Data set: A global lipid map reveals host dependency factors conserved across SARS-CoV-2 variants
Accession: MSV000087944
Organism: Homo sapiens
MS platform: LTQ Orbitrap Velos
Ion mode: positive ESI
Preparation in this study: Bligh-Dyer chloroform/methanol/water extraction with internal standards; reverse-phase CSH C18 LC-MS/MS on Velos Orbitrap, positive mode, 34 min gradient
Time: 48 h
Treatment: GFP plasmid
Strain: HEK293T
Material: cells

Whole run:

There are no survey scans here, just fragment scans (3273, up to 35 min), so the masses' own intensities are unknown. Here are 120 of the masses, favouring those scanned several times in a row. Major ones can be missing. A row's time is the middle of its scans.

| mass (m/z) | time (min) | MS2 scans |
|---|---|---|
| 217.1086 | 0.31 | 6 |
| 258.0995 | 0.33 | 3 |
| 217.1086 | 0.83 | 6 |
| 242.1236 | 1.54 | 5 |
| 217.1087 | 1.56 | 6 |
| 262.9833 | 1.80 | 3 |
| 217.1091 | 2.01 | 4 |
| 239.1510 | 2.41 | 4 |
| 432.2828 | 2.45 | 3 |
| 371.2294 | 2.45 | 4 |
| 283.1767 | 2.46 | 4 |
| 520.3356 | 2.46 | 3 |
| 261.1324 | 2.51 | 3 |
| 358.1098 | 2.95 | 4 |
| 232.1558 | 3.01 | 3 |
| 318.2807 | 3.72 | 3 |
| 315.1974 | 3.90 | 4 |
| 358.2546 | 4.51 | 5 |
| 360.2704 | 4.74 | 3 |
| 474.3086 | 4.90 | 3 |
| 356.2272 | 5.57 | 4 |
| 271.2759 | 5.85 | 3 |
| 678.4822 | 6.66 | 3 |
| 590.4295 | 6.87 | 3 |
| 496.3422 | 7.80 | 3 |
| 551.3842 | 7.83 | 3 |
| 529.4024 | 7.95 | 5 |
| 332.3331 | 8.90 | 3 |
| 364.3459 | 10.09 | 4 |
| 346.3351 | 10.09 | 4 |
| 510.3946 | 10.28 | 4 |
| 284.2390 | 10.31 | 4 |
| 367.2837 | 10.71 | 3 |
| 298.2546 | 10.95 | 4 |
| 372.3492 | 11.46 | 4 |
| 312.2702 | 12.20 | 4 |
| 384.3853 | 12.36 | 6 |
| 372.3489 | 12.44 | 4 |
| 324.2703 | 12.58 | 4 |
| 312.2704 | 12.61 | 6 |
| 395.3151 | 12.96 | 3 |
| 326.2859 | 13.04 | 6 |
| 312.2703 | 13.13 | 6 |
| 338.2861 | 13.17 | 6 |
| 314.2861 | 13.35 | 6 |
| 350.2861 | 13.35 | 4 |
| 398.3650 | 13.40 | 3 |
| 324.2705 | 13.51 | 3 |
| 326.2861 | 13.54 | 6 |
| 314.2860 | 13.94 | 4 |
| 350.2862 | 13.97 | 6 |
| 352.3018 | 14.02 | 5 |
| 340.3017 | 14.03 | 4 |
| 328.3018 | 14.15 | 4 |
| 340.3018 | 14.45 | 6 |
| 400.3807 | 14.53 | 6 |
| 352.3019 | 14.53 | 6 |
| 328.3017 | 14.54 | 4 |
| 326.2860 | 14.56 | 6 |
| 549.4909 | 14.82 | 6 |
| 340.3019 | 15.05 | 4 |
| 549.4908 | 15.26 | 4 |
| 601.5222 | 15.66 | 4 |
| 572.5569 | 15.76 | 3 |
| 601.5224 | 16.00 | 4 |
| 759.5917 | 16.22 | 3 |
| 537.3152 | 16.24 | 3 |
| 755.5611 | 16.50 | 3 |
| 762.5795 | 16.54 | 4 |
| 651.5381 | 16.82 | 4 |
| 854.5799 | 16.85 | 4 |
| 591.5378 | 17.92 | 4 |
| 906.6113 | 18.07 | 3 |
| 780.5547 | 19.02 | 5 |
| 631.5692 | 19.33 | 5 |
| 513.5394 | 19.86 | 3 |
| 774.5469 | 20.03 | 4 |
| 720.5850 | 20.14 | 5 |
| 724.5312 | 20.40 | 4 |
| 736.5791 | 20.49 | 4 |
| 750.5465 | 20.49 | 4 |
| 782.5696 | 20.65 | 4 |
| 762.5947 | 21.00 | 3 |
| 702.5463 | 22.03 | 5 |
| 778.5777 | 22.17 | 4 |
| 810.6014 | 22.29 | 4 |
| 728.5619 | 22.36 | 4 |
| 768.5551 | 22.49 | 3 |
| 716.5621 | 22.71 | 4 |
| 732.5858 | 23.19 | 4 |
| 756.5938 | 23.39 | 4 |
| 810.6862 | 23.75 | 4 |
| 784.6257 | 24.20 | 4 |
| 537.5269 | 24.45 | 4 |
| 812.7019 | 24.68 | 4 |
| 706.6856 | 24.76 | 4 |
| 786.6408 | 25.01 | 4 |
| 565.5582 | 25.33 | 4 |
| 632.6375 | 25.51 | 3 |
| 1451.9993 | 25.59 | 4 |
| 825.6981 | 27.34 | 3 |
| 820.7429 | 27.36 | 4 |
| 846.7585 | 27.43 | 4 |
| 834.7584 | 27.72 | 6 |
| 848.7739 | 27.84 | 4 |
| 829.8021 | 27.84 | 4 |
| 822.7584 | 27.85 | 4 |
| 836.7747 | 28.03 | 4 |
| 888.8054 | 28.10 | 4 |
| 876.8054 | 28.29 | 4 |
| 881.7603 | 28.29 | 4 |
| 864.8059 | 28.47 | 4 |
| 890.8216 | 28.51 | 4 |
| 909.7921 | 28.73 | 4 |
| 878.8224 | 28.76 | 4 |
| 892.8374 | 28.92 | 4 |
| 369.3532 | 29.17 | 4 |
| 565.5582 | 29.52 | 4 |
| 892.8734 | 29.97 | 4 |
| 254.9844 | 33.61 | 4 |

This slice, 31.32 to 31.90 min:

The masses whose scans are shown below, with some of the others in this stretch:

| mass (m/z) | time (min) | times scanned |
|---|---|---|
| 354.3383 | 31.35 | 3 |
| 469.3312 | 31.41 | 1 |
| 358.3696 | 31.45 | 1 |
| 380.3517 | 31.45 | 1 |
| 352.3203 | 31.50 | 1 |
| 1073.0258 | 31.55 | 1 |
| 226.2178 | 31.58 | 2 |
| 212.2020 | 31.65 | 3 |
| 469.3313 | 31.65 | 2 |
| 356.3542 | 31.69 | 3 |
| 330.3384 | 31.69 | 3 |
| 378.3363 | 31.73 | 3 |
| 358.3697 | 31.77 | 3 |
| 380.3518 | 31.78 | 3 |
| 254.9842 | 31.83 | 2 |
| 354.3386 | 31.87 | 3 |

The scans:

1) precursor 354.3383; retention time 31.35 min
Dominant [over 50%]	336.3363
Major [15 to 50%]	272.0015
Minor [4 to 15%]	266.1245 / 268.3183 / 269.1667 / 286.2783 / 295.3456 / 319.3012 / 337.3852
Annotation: Ion formula C22H44NO2+; adduct and structure open. A better scan would help confirm this. Much of the strong signal is not assigned to this ion.

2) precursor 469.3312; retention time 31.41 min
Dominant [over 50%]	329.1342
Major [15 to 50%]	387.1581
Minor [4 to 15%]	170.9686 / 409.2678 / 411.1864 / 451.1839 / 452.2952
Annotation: Tentative composition C28H46NaO4+. A better scan would help confirm this. Much of the strong signal is not assigned to this ion.

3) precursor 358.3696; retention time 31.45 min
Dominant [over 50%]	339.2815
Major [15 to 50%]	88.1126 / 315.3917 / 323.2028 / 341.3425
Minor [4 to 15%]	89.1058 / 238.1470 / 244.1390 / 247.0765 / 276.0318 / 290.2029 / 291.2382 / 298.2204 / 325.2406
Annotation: Ion formula C22H48NO2+; adduct and structure open.

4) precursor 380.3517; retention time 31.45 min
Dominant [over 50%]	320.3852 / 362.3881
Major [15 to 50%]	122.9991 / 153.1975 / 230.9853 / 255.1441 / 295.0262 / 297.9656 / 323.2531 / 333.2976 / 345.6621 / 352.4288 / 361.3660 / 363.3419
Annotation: Tentative composition C22H47NNaO2+. This ion alone may not settle the call. Much of the strong signal is not assigned to this ion.

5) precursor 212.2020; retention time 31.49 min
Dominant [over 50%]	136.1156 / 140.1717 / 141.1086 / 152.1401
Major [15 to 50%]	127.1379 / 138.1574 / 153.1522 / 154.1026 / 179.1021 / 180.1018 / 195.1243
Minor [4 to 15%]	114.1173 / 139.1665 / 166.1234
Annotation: Tentative composition C13H26NO+. Much of the strong signal is not assigned to this ion.

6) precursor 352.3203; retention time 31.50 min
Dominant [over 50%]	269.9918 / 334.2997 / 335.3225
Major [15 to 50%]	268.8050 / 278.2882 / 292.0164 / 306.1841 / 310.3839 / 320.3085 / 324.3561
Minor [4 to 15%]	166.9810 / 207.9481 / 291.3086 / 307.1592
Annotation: Tentative composition C20H43NNaO2+. This ion alone may not settle the call. Much of the strong signal is not assigned to this ion.

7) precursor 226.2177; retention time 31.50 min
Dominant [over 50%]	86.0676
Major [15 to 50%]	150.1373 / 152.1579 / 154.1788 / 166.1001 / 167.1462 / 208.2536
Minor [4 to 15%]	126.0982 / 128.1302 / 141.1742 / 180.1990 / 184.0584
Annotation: Tentative composition C14H28NO+. A better scan would help confirm this. Much of the strong signal is not assigned to this ion.

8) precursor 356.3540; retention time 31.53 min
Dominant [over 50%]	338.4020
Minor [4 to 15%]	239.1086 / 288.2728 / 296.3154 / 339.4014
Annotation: Ion formula C22H46NO2+; adduct and structure open. Much of the strong signal is not assigned to this ion.

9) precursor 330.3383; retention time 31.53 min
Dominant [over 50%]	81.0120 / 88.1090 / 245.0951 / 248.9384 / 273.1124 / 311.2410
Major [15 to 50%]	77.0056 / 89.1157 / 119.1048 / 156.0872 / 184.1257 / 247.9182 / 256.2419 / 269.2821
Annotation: Tentative composition C20H44NO2+. Much of the strong signal is not assigned to this ion.

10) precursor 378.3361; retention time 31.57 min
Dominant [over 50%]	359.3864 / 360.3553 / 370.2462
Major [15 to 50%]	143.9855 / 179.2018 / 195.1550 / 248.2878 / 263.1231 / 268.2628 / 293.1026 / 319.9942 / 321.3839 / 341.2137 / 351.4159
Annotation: Ion formula C22H45NNaO2+; adduct and structure open. This ion alone may not settle the call. Much of the strong signal is not assigned to this ion.

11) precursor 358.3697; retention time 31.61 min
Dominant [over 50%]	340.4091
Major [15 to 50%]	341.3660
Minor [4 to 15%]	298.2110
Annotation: Ion formula C22H48NO2+; adduct and structure open. Much of the strong signal is not assigned to this ion.

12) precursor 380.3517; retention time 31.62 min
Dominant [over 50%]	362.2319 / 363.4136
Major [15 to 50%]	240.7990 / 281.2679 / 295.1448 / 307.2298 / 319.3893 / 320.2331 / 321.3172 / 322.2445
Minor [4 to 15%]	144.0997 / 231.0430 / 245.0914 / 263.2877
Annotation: Ion formula C22H47NNaO2+; adduct and structure open. This ion alone may not settle the call. Much of the strong signal is not assigned to this ion.

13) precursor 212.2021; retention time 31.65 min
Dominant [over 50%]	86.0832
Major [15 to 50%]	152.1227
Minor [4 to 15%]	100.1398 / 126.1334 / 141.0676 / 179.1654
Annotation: Tentative composition C13H26NO+. A better scan would help confirm this. Much of the strong signal is not assigned to this ion.

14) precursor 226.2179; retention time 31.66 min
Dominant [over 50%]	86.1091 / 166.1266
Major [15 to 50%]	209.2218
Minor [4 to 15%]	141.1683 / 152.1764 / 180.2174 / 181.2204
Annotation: Tentative composition C14H28NO+. Much of the strong signal is not assigned to this ion.

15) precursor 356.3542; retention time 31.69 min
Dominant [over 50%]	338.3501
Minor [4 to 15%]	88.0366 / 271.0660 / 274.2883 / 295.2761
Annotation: Tentative composition C22H46NO2+. Much of the strong signal is not assigned to this ion.

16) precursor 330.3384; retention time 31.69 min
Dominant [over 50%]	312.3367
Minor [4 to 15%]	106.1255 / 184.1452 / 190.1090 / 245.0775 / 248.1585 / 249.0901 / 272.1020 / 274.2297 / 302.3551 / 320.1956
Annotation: Tentative composition C20H44NO2+. Much of the strong signal is not assigned to this ion.

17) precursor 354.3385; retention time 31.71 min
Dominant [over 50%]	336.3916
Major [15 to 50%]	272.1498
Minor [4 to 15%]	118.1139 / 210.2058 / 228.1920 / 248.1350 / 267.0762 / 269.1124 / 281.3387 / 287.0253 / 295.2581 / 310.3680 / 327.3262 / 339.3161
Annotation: Tentative composition C22H44NO2+. Much of the strong signal is not assigned to this ion.

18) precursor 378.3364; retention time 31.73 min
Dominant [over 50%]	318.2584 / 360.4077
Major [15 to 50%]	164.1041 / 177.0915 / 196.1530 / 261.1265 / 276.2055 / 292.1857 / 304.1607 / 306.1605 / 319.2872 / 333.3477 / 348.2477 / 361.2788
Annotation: Ion formula C22H45NNaO2+; adduct and structure open. This ion alone may not settle the call. Much of the strong signal is not assigned to this ion.

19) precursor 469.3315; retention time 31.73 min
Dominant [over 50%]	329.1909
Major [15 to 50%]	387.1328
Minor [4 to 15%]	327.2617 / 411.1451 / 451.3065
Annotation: Tentative composition C28H46NaO4+. A better scan would help confirm this. Much of the strong signal is not assigned to this ion.

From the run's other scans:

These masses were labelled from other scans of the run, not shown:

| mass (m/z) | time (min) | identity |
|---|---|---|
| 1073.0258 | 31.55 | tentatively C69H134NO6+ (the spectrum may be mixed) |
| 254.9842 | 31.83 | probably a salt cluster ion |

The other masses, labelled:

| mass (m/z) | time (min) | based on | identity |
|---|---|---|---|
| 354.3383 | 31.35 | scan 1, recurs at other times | probably C22H44NO2+ (the spectrum may be mixed) (perhaps background, or a peak's tail) |
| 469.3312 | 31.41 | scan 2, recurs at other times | tentatively C28H46NaO4+ (the spectrum may be mixed) (perhaps background, or a peak's tail) |
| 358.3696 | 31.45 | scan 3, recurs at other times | probably C22H48NO2+ (perhaps background, or a peak's tail) |
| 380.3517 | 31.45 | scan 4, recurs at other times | tentatively C22H47NNaO2+ (the spectrum may be mixed) (perhaps background, or a peak's tail) |
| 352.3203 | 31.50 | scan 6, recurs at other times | tentatively C20H43NNaO2+ (the spectrum may be mixed) (perhaps background, or a peak's tail) |
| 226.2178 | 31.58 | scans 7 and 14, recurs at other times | tentatively C14H28NO+ (the spectrum may be mixed) (perhaps background, or a peak's tail) |
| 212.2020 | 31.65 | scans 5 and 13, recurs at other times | tentatively C13H26NO+ (the spectrum may be mixed) (perhaps background, or a peak's tail) |
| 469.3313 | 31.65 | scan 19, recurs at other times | tentatively C28H46NaO4+ (the spectrum may be mixed) (perhaps background, or a peak's tail) |
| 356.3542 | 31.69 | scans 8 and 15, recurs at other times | probably C22H46NO2+ (the spectrum may be mixed) (perhaps background, or a peak's tail) |
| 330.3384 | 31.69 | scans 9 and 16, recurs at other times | tentatively C20H44NO2+ (the spectrum may be mixed) (perhaps background, or a peak's tail) |
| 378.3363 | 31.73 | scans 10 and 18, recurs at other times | probably C22H45NNaO2+ (the spectrum may be mixed) (perhaps background, or a peak's tail) |
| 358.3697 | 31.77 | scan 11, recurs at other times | probably C22H48NO2+ (the spectrum may be mixed) (perhaps background, or a peak's tail) |
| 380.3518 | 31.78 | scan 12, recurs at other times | probably C22H47NNaO2+ (the spectrum may be mixed) (perhaps background, or a peak's tail) |
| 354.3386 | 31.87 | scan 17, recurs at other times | tentatively C22H44NO2+ (the spectrum may be mixed) (perhaps background, or a peak's tail) |